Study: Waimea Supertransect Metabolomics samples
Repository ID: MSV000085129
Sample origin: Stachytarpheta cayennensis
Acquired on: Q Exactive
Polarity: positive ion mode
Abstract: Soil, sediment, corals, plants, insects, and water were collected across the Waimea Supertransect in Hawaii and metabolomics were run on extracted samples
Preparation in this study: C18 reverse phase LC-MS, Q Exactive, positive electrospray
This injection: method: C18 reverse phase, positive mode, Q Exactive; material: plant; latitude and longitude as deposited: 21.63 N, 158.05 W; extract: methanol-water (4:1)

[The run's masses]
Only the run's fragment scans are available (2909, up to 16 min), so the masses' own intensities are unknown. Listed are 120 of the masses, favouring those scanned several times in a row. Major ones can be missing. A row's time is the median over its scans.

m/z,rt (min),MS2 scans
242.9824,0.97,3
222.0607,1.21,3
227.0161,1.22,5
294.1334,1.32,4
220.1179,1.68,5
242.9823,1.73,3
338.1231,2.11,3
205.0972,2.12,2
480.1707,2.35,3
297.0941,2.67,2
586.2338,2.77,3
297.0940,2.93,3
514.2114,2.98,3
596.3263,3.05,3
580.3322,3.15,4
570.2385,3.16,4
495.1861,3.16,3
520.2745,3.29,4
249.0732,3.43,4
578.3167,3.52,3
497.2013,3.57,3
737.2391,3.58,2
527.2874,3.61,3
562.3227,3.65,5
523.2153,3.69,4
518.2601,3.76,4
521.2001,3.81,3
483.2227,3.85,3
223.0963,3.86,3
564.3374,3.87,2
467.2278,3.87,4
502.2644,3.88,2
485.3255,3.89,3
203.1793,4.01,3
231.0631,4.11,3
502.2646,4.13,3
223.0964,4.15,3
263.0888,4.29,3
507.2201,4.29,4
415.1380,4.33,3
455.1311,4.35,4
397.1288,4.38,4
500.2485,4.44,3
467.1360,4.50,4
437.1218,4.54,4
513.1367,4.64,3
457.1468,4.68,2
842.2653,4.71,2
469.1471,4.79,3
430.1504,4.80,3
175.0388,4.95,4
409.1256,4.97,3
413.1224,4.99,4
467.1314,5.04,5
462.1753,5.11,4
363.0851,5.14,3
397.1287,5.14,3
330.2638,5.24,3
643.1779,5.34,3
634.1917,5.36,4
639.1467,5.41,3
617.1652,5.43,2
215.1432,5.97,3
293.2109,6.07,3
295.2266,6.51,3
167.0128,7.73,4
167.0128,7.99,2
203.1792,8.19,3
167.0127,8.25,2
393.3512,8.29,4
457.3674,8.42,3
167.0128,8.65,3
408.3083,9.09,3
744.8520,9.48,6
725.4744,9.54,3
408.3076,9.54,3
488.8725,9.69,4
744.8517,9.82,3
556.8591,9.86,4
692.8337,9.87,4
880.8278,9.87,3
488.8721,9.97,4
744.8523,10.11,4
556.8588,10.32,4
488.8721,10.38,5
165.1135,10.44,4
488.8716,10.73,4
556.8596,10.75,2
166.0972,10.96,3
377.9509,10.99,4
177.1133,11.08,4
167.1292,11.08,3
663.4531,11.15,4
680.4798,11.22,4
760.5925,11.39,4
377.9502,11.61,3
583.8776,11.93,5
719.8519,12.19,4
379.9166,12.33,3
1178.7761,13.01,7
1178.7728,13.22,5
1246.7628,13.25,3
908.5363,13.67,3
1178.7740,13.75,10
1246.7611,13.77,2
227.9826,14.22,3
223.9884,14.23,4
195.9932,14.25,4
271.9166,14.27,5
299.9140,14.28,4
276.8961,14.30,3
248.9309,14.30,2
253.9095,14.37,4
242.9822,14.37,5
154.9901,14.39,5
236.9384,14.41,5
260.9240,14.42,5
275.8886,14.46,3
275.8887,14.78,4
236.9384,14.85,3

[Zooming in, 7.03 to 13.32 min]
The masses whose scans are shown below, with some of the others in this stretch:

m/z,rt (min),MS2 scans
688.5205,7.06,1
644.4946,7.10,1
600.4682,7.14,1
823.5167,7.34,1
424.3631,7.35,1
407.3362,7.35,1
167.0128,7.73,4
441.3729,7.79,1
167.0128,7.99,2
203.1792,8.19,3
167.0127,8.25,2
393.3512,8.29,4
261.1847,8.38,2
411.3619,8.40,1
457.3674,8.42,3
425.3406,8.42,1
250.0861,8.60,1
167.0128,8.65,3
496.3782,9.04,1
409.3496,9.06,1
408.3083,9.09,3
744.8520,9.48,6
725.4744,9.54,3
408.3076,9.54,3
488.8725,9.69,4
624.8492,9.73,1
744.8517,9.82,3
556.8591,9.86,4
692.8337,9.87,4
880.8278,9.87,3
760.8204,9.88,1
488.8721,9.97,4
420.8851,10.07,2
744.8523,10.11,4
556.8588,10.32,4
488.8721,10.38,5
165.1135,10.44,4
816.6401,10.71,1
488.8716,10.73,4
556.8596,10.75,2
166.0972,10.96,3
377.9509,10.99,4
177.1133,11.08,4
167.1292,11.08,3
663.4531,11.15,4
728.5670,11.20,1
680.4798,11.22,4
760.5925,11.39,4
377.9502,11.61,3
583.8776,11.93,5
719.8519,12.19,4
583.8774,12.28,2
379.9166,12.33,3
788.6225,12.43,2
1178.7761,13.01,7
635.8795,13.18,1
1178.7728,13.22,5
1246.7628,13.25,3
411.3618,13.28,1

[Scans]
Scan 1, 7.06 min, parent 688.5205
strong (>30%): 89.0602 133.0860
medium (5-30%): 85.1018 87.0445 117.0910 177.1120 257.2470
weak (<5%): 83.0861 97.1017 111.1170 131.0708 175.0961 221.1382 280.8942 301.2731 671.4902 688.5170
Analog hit: Polidocanol | CCCCCCCCCCCCOCCOCCOCCOCCOCCOCCOCCOCCOCCO | [M+NH4]+ | delta +88.0524 | +C4H8O2. Formula C34H70O12, [M+NH4]+. The scaffold is a hypothesis.
Peaks:
m/z 83.0861 C6H11+
m/z 85.1018 C6H13+
m/z 87.0445 C4H7O2+
m/z 89.0602 C4H9O2+
m/z 97.1017 C7H13+
m/z 111.1170 C8H15+
m/z 117.0910 C6H13O2+
m/z 131.0708 C6H11O3+
m/z 133.0860 C6H13O3+
m/z 175.0961 C8H15O4+
m/z 177.1120 C8H17O4+
m/z 221.1382 C10H21O5+
m/z 257.2470 C16H33O2+
m/z 301.2731 C18H37O3+
m/z 688.5170 precursor

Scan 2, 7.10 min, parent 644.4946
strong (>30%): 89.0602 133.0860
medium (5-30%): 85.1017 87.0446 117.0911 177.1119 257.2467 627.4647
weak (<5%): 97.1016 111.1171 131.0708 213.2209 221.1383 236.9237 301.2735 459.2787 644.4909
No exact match. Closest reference: Polidocanol, CCCCCCCCCCCCOCCOCCOCCOCCOCCOCCOCCOCCOCCO ([M+NH4]+ 600.4681), shifted by +44.0262 (+C2H4O). So [M+NH4]+ of C32H66O11. Treat the relationship as a lead only.
Peaks:
m/z 85.1017 C6H13+
m/z 87.0446 C4H7O2+
m/z 89.0602 C4H9O2+
m/z 97.1016 C7H13+
m/z 111.1171 C8H15+
m/z 117.0911 C6H13O2+
m/z 131.0708 C6H11O3+
m/z 133.0860 C6H13O3+
m/z 177.1119 C8H17O4+
m/z 213.2209 C14H29O+
m/z 221.1383 C10H21O5+
m/z 301.2735 C18H37O3+
m/z 459.2787 C20H43O11+ (loss of C12H27N)
m/z 644.4909 precursor

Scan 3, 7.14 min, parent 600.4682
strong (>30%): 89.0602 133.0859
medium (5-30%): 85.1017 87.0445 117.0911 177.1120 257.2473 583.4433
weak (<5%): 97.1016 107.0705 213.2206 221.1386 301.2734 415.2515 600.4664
Ion C30H66NO10+, likely [M+NH4]+ of C30H62O10; structure open. Class: Organooxygen compounds.
Structure candidates for C30H62O10 [M+NH4]+, most likely first:
51% CCCCCCCCCCOCC(C)OCC(C)OCCOCCOCCOCCOCCOCCOCCO
3% Polidocanol, CCCCCCCCCCCCOCCOCCOCCOCCOCCOCCOCCOCCOCCO
46% something else
Peaks:
m/z 85.1017 C6H13+
m/z 87.0445 C4H7O2+
m/z 89.0602 C4H9O2+
m/z 117.0911 C6H13O2+
m/z 133.0859 C6H13O3+
m/z 177.1120 C8H17O4+
m/z 257.2473 C16H33O2+
m/z 583.4433 C30H63O10+ (loss of NH3)
m/z 600.4664 precursor

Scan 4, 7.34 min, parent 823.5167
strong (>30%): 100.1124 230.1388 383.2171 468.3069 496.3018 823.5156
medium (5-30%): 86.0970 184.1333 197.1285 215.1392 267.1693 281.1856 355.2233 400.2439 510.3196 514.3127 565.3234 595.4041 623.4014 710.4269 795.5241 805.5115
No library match. No formula scored well. Losses from the precursor: CO to 795.5241. Fragments with one fitting formula: 100.1124 C6H14N+, 86.0970 C5H12N+. Often a marker: 86.0970 (leucine or isoleucine immonium); isomers are possible.

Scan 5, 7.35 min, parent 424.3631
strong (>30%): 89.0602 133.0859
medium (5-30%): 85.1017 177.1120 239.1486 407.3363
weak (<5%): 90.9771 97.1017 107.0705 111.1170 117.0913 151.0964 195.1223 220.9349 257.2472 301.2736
[M+NH4]+ of C22H46O6; probably Laureth-5, CCCCCCCCCCCCOCCOCCOCCOCCOCCO or a near isomer. Class: Organooxygen compounds.
Peaks:
m/z 85.1017 C6H13+
m/z 151.0964 C6H15O4+
m/z 239.1486 C10H23O6+ (loss of C12H27N)
m/z 407.3363 C22H47O6+ (loss of NH3)

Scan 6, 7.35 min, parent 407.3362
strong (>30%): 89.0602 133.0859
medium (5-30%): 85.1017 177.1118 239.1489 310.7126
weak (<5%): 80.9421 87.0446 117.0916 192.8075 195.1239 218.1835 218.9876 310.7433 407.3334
Appears at about the same time as scan 5, and together they fit one molecule, C22H46O6, as [M+NH4]+ there and [M+H]+ here. C22H46O6, [M+H]+: Laureth-5 or an isomer (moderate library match). CCCCCCCCCCCCOCCOCCOCCOCCOCCO Chain isomers are possible. Class: Organic oxygen compounds / Organooxygen compounds.
Peaks:
m/z 85.1017 C6H13+
m/z 117.0916 C6H13O2+
m/z 195.1239 C8H19O5+
m/z 239.1489 C10H23O6+ (loss of C12H24)
m/z 407.3334 precursor

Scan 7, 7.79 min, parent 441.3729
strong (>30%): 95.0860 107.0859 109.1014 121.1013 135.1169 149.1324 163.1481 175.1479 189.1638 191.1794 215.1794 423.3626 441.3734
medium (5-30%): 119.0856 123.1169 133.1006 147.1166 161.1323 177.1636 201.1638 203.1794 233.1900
Ion formula C30H49O2+; adduct and structure open. Class: Prenol lipids.
Peaks:
m/z 95.0860 C7H11+
m/z 107.0859 C8H11+
m/z 109.1014 C8H13+
m/z 119.0856 C9H11+
m/z 121.1013 C9H13+
m/z 123.1169 C9H15+
m/z 133.1006 C10H13+
m/z 135.1169 C10H15+
m/z 147.1166 C11H15+
m/z 149.1324 C11H17+
m/z 161.1323 C12H17+
m/z 163.1481 C12H19+
m/z 175.1479 C13H19+
m/z 177.1636 C13H21+
m/z 189.1638 C14H21+
m/z 191.1794 C14H23+
m/z 201.1638 C15H21+
m/z 203.1794 C15H23+
m/z 215.1794 C16H23+
m/z 233.1900 C16H25O+
m/z 423.3626 C30H47O+ (loss of H2O)
m/z 441.3734 precursor

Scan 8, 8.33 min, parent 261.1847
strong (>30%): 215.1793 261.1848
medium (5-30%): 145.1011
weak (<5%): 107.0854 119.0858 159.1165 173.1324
Ion formula C17H25O2+; adduct and structure open.
Peaks:
m/z 119.0858 C9H11+ (loss of C8H14O2)
m/z 145.1011 C11H13+ (loss of C6H12O2)
m/z 159.1165 C12H15+ (loss of C5H10O2)
m/z 215.1793 C16H23+ (loss of CH2O2)
m/z 261.1848 precursor

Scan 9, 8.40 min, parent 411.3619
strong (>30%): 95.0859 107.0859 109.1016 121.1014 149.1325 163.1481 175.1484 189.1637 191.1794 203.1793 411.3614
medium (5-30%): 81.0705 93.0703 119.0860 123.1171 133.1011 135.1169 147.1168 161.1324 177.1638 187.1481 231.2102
Ion formula C29H47O+; adduct and structure open. Class: Prenol lipids.
Peaks:
m/z 81.0705 C6H9+
m/z 93.0703 C7H9+
m/z 95.0859 C7H11+
m/z 107.0859 C8H11+
m/z 109.1016 C8H13+
m/z 119.0860 C9H11+
m/z 121.1014 C9H13+
m/z 123.1171 C9H15+
m/z 133.1011 C10H13+
m/z 135.1169 C10H15+
m/z 147.1168 C11H15+
m/z 149.1325 C11H17+
m/z 161.1324 C12H17+
m/z 163.1481 C12H19+
m/z 175.1484 C13H19+
m/z 177.1638 C13H21+
m/z 187.1481 C14H19+
m/z 189.1637 C14H21+
m/z 191.1794 C14H23+
m/z 203.1793 C15H23+
m/z 231.2102 C17H27+ (loss of C12H20O)
m/z 411.3614 precursor

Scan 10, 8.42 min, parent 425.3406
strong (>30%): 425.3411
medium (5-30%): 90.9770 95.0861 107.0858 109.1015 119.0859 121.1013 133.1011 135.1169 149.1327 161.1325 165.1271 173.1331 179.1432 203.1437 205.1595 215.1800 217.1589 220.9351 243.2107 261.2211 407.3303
Best ion formula, uncertain: C29H45O2+.
Peaks:
m/z 95.0861 C7H11+
m/z 107.0858 C8H11+
m/z 109.1015 C8H13+
m/z 119.0859 C9H11+
m/z 121.1013 C9H13+
m/z 133.1011 C10H13+
m/z 135.1169 C10H15+
m/z 149.1327 C11H17+
m/z 161.1325 C12H17+
m/z 165.1271 C11H17O+
m/z 173.1331 C13H17+
m/z 179.1432 C12H19O+
m/z 203.1437 C14H19O+
m/z 205.1595 C14H21O+
m/z 215.1800 C16H23+
m/z 217.1589 C15H21O+
m/z 243.2107 C18H27+ (loss of C11H18O2)
m/z 261.2211 C18H29O+ (loss of C11H16O)
m/z 407.3303 C29H43O+ (loss of H2O)
m/z 425.3411 precursor

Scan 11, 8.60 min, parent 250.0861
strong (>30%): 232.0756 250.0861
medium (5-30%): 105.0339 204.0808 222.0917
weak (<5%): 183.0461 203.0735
Ion C16H12NO2+, likely [M+H]+ of C16H11NO2; structure open.
Structure candidates for C16H11NO2 [M+H]+, most likely first:
34% 2-Cyano-3,3-diphenylacrylic acid, N#CC(C(=O)O)=C(c1ccccc1)c1ccccc1
66% something else
Peaks:
m/z 105.0339 C7H5O+ (loss of C9H7NO)
m/z 204.0808 C15H10N+ (loss of CH2O2)
m/z 222.0917 C15H12NO+ (loss of CO)
m/z 232.0756 C16H10NO+ (loss of H2O)
m/z 250.0861 precursor

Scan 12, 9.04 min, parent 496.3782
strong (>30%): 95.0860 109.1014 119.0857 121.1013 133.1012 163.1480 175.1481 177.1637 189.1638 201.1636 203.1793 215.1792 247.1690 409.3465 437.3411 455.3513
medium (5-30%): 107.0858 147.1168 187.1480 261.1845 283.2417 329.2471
Formula only (level 4): ion C32H50NO3+; adduct uncertain.
Peaks:
m/z 95.0860 C7H11+
m/z 107.0858 C8H11+
m/z 109.1014 C8H13+
m/z 119.0857 C9H11+
m/z 121.1013 C9H13+
m/z 133.1012 C10H13+
m/z 147.1168 C11H15+
m/z 163.1480 C12H19+
m/z 175.1481 C13H19+
m/z 177.1637 C13H21+
m/z 187.1480 C14H19+
m/z 189.1638 C14H21+
m/z 201.1636 C15H21+
m/z 203.1793 C15H23+
m/z 215.1792 C16H23+
m/z 247.1690 C16H23O2+
m/z 261.1845 C17H25O2+
m/z 283.2417 C21H31+
m/z 329.2471 C22H33O2+ (loss of C10H17NO)
m/z 409.3465 C29H45O+ (loss of C3H5NO2)
m/z 437.3411 C30H45O2+ (loss of C2H5NO)
m/z 455.3513 C30H47O3+ (loss of C2H3N)

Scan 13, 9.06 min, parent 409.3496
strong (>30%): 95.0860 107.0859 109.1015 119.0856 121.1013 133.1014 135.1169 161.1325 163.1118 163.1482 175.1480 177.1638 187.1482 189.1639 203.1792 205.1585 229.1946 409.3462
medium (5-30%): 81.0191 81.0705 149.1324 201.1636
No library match. Formula candidates: C26H49OS+, score 0.66. If C26H49OS+: assigned ions: 205.1585 C14H21O+, 203.1792 C15H23+, 201.1636 C15H21+, 189.1639 C14H21+, 187.1482 C14H19+, 177.1638 C13H21+, 175.1480 C13H19+, 163.1482 C12H19+, 163.1118 C11H15O+, 161.1325 C12H17+, 149.1324 C11H17+, 135.1169 C10H15+, 133.1014 C10H13+, 121.1013 C9H13+, 119.0856 C9H11+, 109.1015 C8H13+, 107.0859 C8H11+, 95.0860 C7H11+, 81.0705 C6H9+.

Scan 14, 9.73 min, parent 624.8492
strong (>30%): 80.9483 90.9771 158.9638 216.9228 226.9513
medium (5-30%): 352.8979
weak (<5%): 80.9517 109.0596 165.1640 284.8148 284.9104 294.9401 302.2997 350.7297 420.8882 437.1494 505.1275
Likely inorganic or metal-containing ion.

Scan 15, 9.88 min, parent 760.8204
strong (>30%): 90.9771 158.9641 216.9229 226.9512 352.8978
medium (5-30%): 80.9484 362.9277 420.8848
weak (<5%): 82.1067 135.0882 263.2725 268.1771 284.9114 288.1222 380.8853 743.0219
Reads as salt cluster ion (C10H10O20ClNa12+).

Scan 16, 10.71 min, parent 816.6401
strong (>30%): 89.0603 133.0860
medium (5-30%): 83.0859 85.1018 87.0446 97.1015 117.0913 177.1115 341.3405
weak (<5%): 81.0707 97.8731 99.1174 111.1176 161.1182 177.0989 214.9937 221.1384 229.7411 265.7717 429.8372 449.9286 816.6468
Ion C42H90NO13+, likely [M+NH4]+ of C42H86O13; structure open. Class: Organooxygen compounds.
Peaks:
m/z 83.0859 C6H11+
m/z 85.1018 C6H13+
m/z 87.0446 C4H7O2+
m/z 89.0603 C4H9O2+
m/z 97.1015 C7H13+
m/z 111.1176 C8H15+
m/z 117.0913 C6H13O2+
m/z 133.0860 C6H13O3+
m/z 177.1115 C8H17O4+
m/z 221.1384 C10H21O5+
m/z 341.3405 C22H45O2+
m/z 816.6468 precursor

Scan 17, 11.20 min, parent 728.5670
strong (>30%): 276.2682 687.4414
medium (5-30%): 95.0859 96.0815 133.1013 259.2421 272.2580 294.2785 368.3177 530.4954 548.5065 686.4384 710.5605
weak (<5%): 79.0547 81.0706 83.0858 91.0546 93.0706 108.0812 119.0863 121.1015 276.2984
Ion formula C41H78NO9+; adduct and structure open. Class: Sphingolipids.
Peaks:
m/z 91.0546 C7H7+
m/z 95.0859 C7H11+
m/z 96.0815 C6H10N+
m/z 108.0812 C7H10N+
m/z 133.1013 C10H13+
m/z 259.2421 C19H31+
m/z 272.2580 C16H34NO2+
m/z 276.2682 C19H34N+
m/z 294.2785 C19H36NO+
m/z 368.3177 C22H42NO3+
m/z 530.4954 C35H64NO2+ (loss of C6H14O7)
m/z 548.5065 C35H66NO3+ (loss of C6H12O6)

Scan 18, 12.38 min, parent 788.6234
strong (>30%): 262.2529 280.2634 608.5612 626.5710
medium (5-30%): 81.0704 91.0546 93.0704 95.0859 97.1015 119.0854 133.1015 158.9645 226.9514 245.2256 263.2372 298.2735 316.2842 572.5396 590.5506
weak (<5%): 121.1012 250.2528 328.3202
Tentatively the lipid HexCer 38:1;O4 (C44H85NO10, [M+H]+).
Peaks:
m/z 81.0704 C6H9+
m/z 91.0546 C7H7+
m/z 93.0704 C7H9+
m/z 95.0859 C7H11+
m/z 97.1015 C7H13+
m/z 119.0854 C9H11+
m/z 121.1012 C9H13+
m/z 133.1015 C10H13+
m/z 250.2528 C17H32N+
m/z 262.2529 C18H32N+
m/z 263.2372 C18H31O+
m/z 280.2634 C18H34NO+
m/z 298.2735 C18H36NO2+
m/z 316.2842 C18H38NO3+
m/z 328.3202 C20H42NO2+
m/z 590.5506 C38H72NO3+ (loss of C6H14O7)
m/z 608.5612 C38H74NO4+ (loss of C6H12O6)
m/z 626.5710 C38H76NO5+ (loss of C6H10O5)

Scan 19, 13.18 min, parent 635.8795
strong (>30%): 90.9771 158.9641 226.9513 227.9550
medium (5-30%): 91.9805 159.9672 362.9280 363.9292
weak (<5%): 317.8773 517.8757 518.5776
Likely inorganic or metal-containing ion.

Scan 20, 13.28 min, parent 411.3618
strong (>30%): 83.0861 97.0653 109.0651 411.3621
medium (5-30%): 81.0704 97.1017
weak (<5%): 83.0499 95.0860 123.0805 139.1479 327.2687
Ion formula C29H47O+; adduct and structure open. Class: Steroids and steroid derivatives.
Peaks:
m/z 81.0704 C6H9+
m/z 83.0861 C6H11+
m/z 97.0653 C6H9O+
m/z 97.1017 C7H13+
m/z 109.0651 C7H9O+
m/z 411.3621 precursor

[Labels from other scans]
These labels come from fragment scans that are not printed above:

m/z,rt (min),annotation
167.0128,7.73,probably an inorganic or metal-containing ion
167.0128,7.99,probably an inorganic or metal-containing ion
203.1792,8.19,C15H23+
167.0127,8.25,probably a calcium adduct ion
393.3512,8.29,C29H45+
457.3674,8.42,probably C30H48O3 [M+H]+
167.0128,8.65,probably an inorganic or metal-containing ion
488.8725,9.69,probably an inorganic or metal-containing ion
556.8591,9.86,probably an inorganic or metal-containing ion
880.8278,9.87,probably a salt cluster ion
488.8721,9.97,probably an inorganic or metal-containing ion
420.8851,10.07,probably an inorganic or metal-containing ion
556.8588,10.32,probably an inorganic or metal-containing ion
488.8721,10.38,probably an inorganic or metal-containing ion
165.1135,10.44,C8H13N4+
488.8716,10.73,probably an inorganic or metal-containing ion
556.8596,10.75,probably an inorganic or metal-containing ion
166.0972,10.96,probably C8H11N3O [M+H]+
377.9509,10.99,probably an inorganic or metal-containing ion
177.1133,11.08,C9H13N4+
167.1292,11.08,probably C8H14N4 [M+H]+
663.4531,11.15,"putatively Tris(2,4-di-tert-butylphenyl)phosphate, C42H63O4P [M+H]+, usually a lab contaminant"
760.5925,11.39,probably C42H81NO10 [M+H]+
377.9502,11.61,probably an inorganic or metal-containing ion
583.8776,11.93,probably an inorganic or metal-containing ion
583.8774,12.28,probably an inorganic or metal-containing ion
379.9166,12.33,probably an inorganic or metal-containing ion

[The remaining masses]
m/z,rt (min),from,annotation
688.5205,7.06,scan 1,"probably C34H70O12 [M+NH4]+, in a PEG-type series, so probably a contaminant"
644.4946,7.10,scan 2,"probably C32H66O11 [M+NH4]+, in a PEG-type series, so probably a contaminant"
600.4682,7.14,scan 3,"probably C30H62O10 [M+NH4]+, in a PEG-type series, so probably a contaminant"
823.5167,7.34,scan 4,unknown
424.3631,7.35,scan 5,"likely Laureth-5 or an isomer, C22H46O6 [M+NH4]+, usually a lab contaminant"
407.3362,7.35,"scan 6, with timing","probably [M+H]+ of the molecule that gives 424.3631 (likely Laureth-5 or an isomer), usually a lab contaminant"
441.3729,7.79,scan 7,C30H49O2+
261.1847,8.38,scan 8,C17H25O2+
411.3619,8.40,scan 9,C29H47O+
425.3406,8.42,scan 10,tentatively C29H45O2+
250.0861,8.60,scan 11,probably C16H11NO2 [M+H]+
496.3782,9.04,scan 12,C32H50NO3+
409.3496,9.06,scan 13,unknown
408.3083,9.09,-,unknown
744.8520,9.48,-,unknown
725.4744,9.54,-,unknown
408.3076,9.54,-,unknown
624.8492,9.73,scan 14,probably an inorganic or metal-containing ion
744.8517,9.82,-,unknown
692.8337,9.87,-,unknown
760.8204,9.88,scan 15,probably a salt cluster ion
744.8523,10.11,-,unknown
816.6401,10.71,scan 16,probably C42H86O13 [M+NH4]+
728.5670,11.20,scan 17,C41H78NO9+
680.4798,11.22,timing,"probably [M+NH4]+ of the molecule that gives 663.4531 (putatively Tris(2,4-di-tert-butylphenyl)phosphate), usually a lab contaminant"
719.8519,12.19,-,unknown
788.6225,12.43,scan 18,"tentatively HexCer 38:1;O4, C44H85NO10 [M+H]+"
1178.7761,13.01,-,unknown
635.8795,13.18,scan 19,probably an inorganic or metal-containing ion
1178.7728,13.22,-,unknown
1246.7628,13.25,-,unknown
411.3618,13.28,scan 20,C29H47O+

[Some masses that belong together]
- At 7.35 min, 2 masses probably come from one molecule, likely Laureth-5 or an isomer (C22H46O6), usually a lab contaminant: 424.3631 [M+NH4]+ and 407.3362 [M+H]+.
- At 11.15 min, 2 masses probably come from one molecule, putatively Tris(2,4-di-tert-butylphenyl)phosphate (C42H63O4P), usually a lab contaminant: 663.4531 [M+H]+ and 680.4798 [M+NH4]+.